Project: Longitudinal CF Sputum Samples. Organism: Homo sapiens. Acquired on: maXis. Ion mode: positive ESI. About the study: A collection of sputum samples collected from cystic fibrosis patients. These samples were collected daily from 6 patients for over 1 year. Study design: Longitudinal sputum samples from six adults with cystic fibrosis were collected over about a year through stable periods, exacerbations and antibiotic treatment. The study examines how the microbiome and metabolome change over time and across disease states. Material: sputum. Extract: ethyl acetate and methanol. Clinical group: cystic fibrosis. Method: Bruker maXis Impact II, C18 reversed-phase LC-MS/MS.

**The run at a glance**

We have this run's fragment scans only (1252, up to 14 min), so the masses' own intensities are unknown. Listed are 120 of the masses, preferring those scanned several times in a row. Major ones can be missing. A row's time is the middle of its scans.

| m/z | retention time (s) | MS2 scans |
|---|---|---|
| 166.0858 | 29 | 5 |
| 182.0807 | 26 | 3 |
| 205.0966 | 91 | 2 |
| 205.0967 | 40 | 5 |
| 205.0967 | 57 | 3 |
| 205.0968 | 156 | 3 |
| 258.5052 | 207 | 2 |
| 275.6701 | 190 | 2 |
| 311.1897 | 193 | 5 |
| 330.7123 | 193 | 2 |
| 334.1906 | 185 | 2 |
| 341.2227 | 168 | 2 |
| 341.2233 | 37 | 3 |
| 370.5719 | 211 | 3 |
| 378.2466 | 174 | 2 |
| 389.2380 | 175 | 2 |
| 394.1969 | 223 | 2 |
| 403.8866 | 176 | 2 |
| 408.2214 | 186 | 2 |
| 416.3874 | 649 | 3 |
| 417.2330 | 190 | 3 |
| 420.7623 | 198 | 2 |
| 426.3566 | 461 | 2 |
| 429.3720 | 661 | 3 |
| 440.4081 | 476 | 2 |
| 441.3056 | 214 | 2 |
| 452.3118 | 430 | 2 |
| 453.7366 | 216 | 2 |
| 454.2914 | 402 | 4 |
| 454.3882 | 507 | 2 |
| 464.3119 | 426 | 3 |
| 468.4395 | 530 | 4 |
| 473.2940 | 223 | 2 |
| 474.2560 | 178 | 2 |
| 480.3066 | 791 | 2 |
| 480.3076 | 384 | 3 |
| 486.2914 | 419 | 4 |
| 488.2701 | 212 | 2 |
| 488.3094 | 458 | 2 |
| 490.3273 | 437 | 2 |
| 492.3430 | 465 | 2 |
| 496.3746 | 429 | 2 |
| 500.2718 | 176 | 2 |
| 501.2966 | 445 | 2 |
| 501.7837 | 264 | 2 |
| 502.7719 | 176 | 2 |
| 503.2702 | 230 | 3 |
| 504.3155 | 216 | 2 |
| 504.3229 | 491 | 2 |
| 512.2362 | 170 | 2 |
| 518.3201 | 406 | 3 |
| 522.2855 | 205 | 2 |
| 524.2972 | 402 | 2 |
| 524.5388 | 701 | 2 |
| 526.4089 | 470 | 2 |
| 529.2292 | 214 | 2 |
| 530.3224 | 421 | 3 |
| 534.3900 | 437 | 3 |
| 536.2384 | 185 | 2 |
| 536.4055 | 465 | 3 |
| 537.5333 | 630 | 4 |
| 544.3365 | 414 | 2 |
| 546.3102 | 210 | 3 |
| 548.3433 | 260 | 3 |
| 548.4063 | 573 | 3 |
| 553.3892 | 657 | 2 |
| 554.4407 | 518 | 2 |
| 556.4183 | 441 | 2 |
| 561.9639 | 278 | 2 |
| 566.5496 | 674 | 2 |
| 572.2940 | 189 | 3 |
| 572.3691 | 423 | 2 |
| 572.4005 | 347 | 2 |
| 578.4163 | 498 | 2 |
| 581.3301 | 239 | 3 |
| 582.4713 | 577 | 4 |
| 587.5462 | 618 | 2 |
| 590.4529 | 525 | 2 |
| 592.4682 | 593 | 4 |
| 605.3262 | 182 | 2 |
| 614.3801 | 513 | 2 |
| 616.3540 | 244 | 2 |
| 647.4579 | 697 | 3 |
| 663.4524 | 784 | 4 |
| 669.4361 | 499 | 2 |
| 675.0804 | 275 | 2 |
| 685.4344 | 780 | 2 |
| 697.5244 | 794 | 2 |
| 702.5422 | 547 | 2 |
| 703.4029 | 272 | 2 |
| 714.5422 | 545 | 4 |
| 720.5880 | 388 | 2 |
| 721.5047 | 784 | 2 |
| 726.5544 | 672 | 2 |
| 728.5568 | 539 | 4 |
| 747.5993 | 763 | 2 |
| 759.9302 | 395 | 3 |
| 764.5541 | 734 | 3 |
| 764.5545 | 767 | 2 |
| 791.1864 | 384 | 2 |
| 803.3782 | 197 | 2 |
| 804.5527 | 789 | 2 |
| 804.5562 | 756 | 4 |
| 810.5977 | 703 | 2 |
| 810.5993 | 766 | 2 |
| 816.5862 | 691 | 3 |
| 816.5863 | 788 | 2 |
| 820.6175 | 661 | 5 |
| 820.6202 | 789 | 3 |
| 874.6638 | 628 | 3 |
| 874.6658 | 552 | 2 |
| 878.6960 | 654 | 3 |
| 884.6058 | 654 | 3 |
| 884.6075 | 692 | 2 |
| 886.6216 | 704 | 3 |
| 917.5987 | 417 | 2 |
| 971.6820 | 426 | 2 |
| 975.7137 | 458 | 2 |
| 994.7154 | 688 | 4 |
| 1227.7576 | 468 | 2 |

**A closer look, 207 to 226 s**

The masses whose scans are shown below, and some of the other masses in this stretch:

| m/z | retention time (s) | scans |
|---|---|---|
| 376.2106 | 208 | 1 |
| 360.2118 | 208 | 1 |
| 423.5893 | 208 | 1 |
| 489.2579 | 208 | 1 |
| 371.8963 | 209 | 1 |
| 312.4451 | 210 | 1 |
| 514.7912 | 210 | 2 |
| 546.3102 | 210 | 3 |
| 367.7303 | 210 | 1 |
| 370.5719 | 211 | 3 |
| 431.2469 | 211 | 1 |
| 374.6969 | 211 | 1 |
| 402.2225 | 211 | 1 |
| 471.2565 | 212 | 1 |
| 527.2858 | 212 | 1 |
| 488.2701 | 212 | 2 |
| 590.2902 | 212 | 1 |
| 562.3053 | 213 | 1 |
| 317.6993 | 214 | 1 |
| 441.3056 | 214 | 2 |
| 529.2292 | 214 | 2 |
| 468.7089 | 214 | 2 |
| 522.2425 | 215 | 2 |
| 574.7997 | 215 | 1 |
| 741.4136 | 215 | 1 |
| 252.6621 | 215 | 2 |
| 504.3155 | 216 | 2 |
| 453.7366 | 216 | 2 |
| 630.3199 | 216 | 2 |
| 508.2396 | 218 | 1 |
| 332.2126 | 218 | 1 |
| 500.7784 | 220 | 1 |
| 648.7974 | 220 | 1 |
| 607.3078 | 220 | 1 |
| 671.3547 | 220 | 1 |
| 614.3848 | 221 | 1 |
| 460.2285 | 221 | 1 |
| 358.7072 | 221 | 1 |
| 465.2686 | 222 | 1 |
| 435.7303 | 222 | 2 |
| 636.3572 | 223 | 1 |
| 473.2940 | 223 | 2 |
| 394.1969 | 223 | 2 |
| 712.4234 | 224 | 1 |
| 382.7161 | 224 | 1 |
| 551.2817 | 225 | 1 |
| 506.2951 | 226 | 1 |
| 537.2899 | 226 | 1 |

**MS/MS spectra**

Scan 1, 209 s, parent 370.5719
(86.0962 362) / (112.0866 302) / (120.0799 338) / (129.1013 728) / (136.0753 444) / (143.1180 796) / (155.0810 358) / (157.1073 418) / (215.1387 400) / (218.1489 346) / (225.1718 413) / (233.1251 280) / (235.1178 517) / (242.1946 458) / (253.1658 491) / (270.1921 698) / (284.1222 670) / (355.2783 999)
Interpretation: Small ions: 155.0810 C7H11N2O2+, 143.1180 C7H15N2O+, 136.0753 C8H10NO+, 120.0799 C8H10N+, 112.0866 C5H10N3+, 86.0962 C5H12N+. Possible markers: 136.0753 (tyrosine immonium), 120.0799 (phenylalanine immonium), 86.0962 (leucine or isoleucine immonium).

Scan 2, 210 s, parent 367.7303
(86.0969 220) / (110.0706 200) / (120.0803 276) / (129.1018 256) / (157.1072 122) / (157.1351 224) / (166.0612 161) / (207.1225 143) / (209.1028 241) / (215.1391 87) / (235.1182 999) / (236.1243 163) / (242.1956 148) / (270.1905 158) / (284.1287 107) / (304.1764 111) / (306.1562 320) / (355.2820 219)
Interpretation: Small ions: 129.1018 C6H13N2O+, 120.0803 C8H10N+, 110.0706 C5H8N3+, 86.0969 C5H12N+. Possible markers: 120.0803 (phenylalanine immonium), 110.0706 (histidine immonium), 86.0969 (leucine or isoleucine immonium).

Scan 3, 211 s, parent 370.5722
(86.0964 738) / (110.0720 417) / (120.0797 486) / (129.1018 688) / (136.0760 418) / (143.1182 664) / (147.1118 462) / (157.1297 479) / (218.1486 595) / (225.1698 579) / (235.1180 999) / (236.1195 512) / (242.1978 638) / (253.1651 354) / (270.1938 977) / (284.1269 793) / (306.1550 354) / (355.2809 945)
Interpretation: Small ions: 147.1118 C6H15N2O2+, 143.1182 C7H15N2O+, 136.0760 C8H10NO+, 129.1018 C6H13N2O+, 86.0964 C5H12N+. Possible markers: 136.0760 (tyrosine immonium), 86.0964 (leucine or isoleucine immonium).

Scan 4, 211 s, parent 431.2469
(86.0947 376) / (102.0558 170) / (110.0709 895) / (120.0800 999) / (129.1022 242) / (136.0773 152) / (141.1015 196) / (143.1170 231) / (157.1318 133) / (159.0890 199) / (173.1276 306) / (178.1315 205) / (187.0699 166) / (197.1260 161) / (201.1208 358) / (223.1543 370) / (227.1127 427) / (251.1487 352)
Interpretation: Small ions: 129.1022 C6H13N2O+, 120.0800 C8H10N+, 110.0709 C5H8N3+. Possible markers: 120.0800 (phenylalanine immonium), 110.0709 (histidine immonium).

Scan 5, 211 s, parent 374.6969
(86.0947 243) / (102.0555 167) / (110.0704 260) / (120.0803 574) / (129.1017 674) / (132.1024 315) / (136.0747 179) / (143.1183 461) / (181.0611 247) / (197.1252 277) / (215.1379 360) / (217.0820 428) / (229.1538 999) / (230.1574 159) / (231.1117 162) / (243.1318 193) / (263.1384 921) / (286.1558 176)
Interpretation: Small ions: 143.1183 C7H15N2O+, 120.0803 C8H10N+, 110.0704 C5H8N3+, 102.0555 C4H8NO2+. Possible markers: 120.0803 (phenylalanine immonium), 110.0704 (histidine immonium).

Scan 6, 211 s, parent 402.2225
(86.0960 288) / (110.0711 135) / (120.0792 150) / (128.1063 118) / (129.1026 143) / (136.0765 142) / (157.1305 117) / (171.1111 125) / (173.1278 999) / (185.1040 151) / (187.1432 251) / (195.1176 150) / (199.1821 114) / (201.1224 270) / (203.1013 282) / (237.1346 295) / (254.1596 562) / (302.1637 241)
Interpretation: Ion formula probably C18H32N3O7+. This scan alone may not settle the call. Estimated probability 0.75.
Assigned peaks:
m/z 254.1596 C10H24NO6+
m/z 237.1346 C13H19NO3+•
m/z 203.1013 C8H15N2O4+
m/z 201.1224 C9H17N2O3+
m/z 187.1432 C9H19N2O2+
m/z 173.1278 C8H17N2O2+
m/z 129.1026 C6H13N2O+
m/z 128.1063 C7H14NO+
m/z 110.0711 C5H8N3+
m/z 86.0960 C5H12N+

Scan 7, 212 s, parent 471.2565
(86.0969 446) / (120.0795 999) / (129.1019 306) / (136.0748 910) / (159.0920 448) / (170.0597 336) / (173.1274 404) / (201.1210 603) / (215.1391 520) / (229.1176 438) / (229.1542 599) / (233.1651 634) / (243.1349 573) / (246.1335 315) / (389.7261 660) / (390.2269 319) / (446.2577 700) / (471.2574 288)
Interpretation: Small ions: 159.0920 C10H11N2+, 129.1019 C6H13N2O+, 86.0969 C5H12N+. Possible markers: 159.0920 (tryptophan immonium), 86.0969 (leucine or isoleucine immonium).

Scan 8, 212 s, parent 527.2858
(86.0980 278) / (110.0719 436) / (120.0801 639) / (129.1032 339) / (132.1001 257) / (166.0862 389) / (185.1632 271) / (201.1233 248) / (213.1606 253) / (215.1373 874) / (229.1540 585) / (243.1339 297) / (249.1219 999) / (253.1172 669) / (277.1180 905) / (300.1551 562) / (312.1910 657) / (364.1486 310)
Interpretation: Small ions: 120.0801 C8H10N+. Possible markers: 120.0801 (phenylalanine immonium).

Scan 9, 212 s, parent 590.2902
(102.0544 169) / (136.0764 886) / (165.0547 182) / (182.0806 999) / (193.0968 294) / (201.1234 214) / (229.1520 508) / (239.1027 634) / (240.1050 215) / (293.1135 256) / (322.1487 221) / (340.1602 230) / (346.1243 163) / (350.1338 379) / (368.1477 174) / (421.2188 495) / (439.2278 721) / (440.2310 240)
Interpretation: Small ions: 102.0544 C4H8NO2+.

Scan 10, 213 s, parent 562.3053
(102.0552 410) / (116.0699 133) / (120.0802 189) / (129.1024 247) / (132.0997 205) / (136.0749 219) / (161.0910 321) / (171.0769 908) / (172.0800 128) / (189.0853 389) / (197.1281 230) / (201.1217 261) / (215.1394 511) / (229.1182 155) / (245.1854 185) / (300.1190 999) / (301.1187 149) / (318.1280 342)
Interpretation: Likely formula C24H43N5O10 ([M+H]+, ion C24H44N5O10+). Estimated probability 0.71.
Assigned peaks:
m/z 318.1280 C12H20N3O7+
m/z 301.1187 C16H17N2O4+
m/z 300.1190 C12H18N3O6+
m/z 245.1854 C12H25N2O3+
m/z 229.1182 C10H17N2O4+
m/z 215.1394 C10H19N2O3+
m/z 197.1281 C10H17N2O2+
m/z 171.0769 C7H11N2O3+
m/z 161.0910 C6H13N2O3+
m/z 136.0749 C8H10NO+
m/z 129.1024 C6H13N2O+
m/z 120.0802 C8H10N+
m/z 116.0699 C5H10NO2+
m/z 102.0552 C4H8NO2+

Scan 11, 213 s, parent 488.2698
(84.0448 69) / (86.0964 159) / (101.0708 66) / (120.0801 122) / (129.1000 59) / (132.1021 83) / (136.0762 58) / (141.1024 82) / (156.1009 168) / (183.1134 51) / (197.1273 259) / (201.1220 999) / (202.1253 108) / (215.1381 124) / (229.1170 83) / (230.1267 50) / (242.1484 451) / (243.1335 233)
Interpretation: Ion formula C21H38N5O8+; adduct and structure open. Estimated probability 0.94.
Assigned peaks:
m/z 243.1335 C11H19N2O4+
m/z 242.1484 C11H20N3O3+
m/z 229.1170 C10H17N2O4+
m/z 215.1381 C10H19N2O3+
m/z 197.1273 C10H17N2O2+
m/z 183.1134 C9H15N2O2+
m/z 156.1009 C8H14NO2+
m/z 141.1024 C7H13N2O+
m/z 136.0762 C8H10NO+
m/z 132.1021 C6H14NO2+
m/z 120.0801 C8H10N+
m/z 101.0708 C4H9N2O+
m/z 86.0964 C5H12N+
m/z 84.0448 C4H6NO+

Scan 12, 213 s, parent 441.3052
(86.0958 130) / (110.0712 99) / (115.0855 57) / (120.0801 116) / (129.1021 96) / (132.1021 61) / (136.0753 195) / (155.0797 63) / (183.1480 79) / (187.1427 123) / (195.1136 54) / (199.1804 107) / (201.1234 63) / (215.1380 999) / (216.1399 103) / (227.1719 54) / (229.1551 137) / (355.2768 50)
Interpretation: Ion formula probably C22H41N4O5+. This scan alone may not settle the call. Estimated probability 0.71.
Assigned peaks:
m/z 229.1551 C11H21N2O3+
m/z 215.1380 C10H19N2O3+
m/z 201.1234 C9H17N2O3+
m/z 199.1804 C11H23N2O+
m/z 183.1480 C10H19N2O+
m/z 136.0753 C8H10NO+
m/z 132.1021 C6H14NO2+
m/z 129.1021 C6H13N2O+
m/z 120.0801 C8H10N+
m/z 115.0855 C5H11N2O+
m/z 110.0712 C5H8N3+
m/z 86.0958 C5H12N+

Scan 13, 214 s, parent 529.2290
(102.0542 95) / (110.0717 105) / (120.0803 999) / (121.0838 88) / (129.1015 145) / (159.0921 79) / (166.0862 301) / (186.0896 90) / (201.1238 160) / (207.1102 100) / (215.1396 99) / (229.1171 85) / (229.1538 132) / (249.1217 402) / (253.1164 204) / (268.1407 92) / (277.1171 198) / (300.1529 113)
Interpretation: Likely formula C26H32N4O8 ([M+H]+, ion C26H33N4O8+). Estimated probability 0.91.
Assigned peaks:
m/z 277.1171 C14H17N2O4+
m/z 229.1538 C11H21N2O3+
m/z 229.1171 C10H17N2O4+
m/z 215.1396 C10H19N2O3+
m/z 201.1238 C9H17N2O3+
m/z 166.0862 C9H12NO2+
m/z 159.0921 C10H11N2+
m/z 129.1015 C6H13N2O+
m/z 120.0803 C8H10N+
m/z 110.0717 C5H8N3+
m/z 102.0542 C4H8NO2+
Structure candidates for C26H32N4O8 [M+H]+, most likely first:
NC(Cc1ccccc1)C(=O)NC(CCC(=O)O)C(=O)NC(CO)C(=O)NC(Cc1ccccc1)C(=O)O (in silico) 19%
none of these 81%

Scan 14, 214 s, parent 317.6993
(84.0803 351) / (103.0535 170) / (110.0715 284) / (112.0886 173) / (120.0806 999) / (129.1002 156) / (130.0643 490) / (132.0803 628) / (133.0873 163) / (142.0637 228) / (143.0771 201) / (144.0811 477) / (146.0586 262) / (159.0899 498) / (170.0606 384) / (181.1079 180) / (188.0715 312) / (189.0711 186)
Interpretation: Small ions: 103.0535 C8H7+, 84.0803 C5H10N+. Possible markers: 84.0803 (lysine or pipecolate immonium).

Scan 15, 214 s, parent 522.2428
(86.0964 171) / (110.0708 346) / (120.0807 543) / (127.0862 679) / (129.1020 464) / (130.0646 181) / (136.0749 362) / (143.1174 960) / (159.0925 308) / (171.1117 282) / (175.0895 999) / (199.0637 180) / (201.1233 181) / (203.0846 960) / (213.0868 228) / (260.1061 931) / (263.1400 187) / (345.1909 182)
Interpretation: Ion formula probably C21H40N5O6S2+. Estimated probability 0.69.
Assigned peaks:
m/z 213.0868 C9H13N2O4+
m/z 201.1233 C9H17N2O3+
m/z 175.0895 C7H15N2OS+
m/z 171.1117 C8H15N2O2+
m/z 143.1174 C7H15N2O+
m/z 136.0749 C8H10NO+
m/z 130.0646 C9H8N+
m/z 129.1020 C6H13N2O+
m/z 127.0862 C6H11N2O+
m/z 120.0807 C8H10N+
m/z 110.0708 C5H8N3+
m/z 86.0964 C5H12N+

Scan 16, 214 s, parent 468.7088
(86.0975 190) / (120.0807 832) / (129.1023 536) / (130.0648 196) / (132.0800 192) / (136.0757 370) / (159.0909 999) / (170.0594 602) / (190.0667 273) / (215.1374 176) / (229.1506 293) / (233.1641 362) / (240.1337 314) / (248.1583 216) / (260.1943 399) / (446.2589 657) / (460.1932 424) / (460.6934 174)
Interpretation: Small ions: 159.0909 C10H11N2+, 136.0757 C8H10NO+, 132.0800 C9H10N+, 130.0648 C9H8N+, 129.1023 C6H13N2O+, 120.0807 C8H10N+. Possible markers: 159.0909 (tryptophan immonium), 136.0757 (tyrosine immonium), 130.0648 (indole methylene).

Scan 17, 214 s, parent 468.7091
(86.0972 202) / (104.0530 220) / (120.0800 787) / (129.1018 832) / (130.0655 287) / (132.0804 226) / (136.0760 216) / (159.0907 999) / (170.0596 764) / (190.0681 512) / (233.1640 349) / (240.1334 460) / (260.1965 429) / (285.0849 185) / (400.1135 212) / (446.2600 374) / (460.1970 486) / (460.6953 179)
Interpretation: Small ions: 159.0907 C10H11N2+, 136.0760 C8H10NO+, 132.0804 C9H10N+, 130.0655 C9H8N+, 129.1018 C6H13N2O+, 120.0800 C8H10N+. Possible markers: 159.0907 (tryptophan immonium), 136.0760 (tyrosine immonium), 130.0655 (indole methylene).

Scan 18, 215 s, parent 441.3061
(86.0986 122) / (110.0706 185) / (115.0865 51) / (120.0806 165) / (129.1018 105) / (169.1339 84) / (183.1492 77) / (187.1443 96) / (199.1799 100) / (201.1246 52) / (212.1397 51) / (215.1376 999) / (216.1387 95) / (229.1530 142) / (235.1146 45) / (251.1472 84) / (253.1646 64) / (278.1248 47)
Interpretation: Ion formula C22H41N4O5+; adduct and structure open. This scan alone may not settle the call.

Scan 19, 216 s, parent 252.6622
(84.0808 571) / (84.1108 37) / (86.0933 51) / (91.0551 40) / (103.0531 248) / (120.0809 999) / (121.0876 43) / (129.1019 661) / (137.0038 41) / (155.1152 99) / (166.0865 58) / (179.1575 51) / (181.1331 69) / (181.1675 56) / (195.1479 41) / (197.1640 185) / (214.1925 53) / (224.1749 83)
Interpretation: Unassigned.

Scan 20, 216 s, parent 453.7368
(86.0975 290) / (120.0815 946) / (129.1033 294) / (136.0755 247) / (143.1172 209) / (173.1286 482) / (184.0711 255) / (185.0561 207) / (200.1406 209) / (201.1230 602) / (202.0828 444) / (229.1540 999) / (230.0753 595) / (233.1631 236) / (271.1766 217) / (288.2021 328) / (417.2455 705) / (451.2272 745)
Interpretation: Small ions: 136.0755 C8H10NO+. Possible markers: 136.0755 (tyrosine immonium).

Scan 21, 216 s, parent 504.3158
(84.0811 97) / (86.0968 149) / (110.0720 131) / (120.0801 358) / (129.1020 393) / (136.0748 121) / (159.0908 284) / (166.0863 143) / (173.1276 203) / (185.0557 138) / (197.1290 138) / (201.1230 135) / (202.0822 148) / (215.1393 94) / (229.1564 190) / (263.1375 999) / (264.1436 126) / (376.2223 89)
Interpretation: Small ions: 166.0863 C9H12NO2+, 159.0908 C10H11N2+, 129.1020 C6H13N2O+, 120.0801 C8H10N+, 86.0968 C5H12N+, 84.0811 C5H10N+. Possible markers: 159.0908 (tryptophan immonium), 120.0801 (phenylalanine immonium).

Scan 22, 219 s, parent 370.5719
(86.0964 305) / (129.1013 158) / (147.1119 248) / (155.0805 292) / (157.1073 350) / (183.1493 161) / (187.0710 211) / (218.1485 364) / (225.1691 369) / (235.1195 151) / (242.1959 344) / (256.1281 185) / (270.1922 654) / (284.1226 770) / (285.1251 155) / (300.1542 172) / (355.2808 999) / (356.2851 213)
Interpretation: Small ions: 147.1119 C6H15N2O2+, 86.0964 C5H12N+. Possible markers: 86.0964 (leucine or isoleucine immonium).

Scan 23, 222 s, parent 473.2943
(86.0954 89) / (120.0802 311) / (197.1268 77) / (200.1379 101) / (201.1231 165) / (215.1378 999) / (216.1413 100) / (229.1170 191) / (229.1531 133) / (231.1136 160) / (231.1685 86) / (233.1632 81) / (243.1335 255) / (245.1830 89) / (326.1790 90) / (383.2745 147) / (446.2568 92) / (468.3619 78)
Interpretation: Likely formula C22H40N4O7 ([M+H]+, ion C22H41N4O7+). This scan alone may not settle the call. Estimated probability 0.86.
Assigned peaks:
m/z 243.1335 C11H19N2O4+
m/z 229.1170 C10H17N2O4+
m/z 215.1378 C10H19N2O3+
m/z 201.1231 C9H17N2O3+
m/z 120.0802 C8H10N+
m/z 86.0954 C5H12N+

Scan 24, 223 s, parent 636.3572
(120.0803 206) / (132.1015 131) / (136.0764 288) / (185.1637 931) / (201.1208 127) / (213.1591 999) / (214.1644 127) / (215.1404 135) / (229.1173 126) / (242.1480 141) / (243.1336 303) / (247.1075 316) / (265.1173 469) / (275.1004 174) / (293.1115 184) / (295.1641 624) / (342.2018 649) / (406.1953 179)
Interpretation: Likely formula C31H49N5O9 ([M+H]+, ion C31H50N5O9+). Estimated probability 0.98.
Assigned peaks:
m/z 406.1953 C20H28N3O6+
m/z 342.2018 C16H28N3O5+
m/z 295.1641 C15H23N2O4+
m/z 265.1173 C13H17N2O4+
m/z 247.1075 C13H15N2O3+
m/z 243.1336 C11H19N2O4+
m/z 229.1173 C10H17N2O4+
m/z 215.1404 C13H17N3+•
m/z 213.1591 C11H21N2O2+
m/z 185.1637 C10H21N2O+
m/z 136.0764 C8H10NO+
m/z 132.1015 C6H14NO2+
m/z 120.0803 C8H10N+

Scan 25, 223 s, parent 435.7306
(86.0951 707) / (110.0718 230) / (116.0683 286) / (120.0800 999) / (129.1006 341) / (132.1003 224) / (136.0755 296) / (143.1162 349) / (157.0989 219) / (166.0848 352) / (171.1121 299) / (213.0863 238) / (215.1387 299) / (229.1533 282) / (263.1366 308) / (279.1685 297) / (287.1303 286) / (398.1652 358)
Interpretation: Small ions: 136.0755 C8H10NO+, 120.0800 C8H10N+. Possible markers: 136.0755 (tyrosine immonium), 120.0800 (phenylalanine immonium).

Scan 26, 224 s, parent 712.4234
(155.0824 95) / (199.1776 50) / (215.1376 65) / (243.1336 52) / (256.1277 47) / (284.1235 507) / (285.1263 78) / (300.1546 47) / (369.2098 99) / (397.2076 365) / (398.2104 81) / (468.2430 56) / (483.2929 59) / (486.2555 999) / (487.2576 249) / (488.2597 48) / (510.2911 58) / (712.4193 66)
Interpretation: Likely formula C33H57N7O10 ([M+H]+, ion C33H58N7O10+). Estimated probability 0.92. Class: Carboxylic acids and derivatives.
Assigned peaks:
m/z 712.4193 C33H58N7O10+ (precursor)
m/z 510.2911 C24H40N5O7+
m/z 486.2555 C21H36N5O8+
m/z 468.2430 C21H34N5O7+
m/z 300.1546 C13H22N3O5+
m/z 284.1235 C12H18N3O5+
m/z 243.1336 C11H19N2O4+

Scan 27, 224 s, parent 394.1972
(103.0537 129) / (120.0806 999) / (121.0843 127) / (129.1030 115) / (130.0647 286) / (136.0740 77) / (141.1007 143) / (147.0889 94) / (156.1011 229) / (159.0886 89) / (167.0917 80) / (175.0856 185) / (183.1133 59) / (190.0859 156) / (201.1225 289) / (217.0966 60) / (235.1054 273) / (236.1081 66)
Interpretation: Likely formula C19H27N3O6 ([M+H]+, ion C19H28N3O6+). Estimated probability 0.93. Class: Polypeptides.
Assigned peaks:
m/z 217.0966 C12H13N2O2+
m/z 201.1225 C9H17N2O3+
m/z 190.0859 C11H12NO2+
m/z 183.1133 C9H15N2O2+
m/z 175.0856 C10H11N2O+
m/z 167.0917 C6H15O5+
m/z 156.1011 C8H14NO2+
m/z 130.0647 C9H8N+
m/z 120.0806 C8H10N+
m/z 103.0537 C8H7+
Structure candidates for C19H27N3O6 [M+H]+, most likely first:
Asp-Phe-Ile, CCC(C)C(NC(=O)C(Cc1ccccc1)NC(=O)C(N)CC(=O)O)C(=O)O 8%
Asp-Phe-Leu, CC(C)CC(NC(=O)C(Cc1ccccc1)NC(=O)C(N)CC(=O)O)C(=O)O 6%
none of these 86%

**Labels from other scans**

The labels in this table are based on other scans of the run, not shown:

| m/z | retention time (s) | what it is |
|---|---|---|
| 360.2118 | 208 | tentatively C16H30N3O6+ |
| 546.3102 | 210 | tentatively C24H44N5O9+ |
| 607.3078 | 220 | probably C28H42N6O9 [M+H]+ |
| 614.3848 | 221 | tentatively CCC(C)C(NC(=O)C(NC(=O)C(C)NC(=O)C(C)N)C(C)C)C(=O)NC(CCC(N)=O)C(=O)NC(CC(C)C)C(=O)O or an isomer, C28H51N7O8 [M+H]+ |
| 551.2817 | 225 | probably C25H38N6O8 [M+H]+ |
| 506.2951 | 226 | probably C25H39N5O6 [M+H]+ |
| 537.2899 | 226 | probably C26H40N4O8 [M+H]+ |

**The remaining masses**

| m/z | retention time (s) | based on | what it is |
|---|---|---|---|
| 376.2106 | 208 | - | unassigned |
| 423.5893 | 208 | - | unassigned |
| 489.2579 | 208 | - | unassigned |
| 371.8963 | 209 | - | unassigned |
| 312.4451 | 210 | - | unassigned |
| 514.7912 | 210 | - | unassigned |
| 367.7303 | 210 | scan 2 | unassigned |
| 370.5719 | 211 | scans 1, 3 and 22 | unassigned |
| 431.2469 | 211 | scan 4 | unassigned |
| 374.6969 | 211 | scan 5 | unassigned |
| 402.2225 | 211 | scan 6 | tentatively C18H32N3O7+ |
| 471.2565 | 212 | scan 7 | unassigned |
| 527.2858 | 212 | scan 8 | unassigned |
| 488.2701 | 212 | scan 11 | C21H38N5O8+ |
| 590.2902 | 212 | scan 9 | unassigned |
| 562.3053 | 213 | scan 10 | probably C24H43N5O10 [M+H]+ |
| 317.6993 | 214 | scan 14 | unassigned |
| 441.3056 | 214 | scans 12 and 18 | tentatively C22H41N4O5+ |
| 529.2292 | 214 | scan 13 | probably C26H32N4O8 [M+H]+ |
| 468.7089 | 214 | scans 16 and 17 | unassigned |
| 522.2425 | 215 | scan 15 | tentatively C21H40N5O6S2+ |
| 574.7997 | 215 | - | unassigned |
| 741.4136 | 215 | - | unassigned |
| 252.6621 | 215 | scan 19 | unassigned |
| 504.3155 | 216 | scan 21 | unassigned |
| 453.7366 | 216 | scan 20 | unassigned |
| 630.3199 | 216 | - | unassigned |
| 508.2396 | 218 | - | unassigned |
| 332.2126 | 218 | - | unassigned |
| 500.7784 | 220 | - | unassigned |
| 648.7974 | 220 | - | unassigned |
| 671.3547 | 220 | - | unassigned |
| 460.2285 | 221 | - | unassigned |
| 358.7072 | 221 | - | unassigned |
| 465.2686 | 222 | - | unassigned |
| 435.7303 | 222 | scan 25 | unassigned |
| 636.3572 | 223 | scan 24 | probably C31H49N5O9 [M+H]+ |
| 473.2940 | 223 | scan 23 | probably C22H40N4O7 [M+H]+ |
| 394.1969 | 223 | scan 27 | probably C19H27N3O6 [M+H]+ |
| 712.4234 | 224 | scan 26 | probably C33H57N7O10 [M+H]+ |
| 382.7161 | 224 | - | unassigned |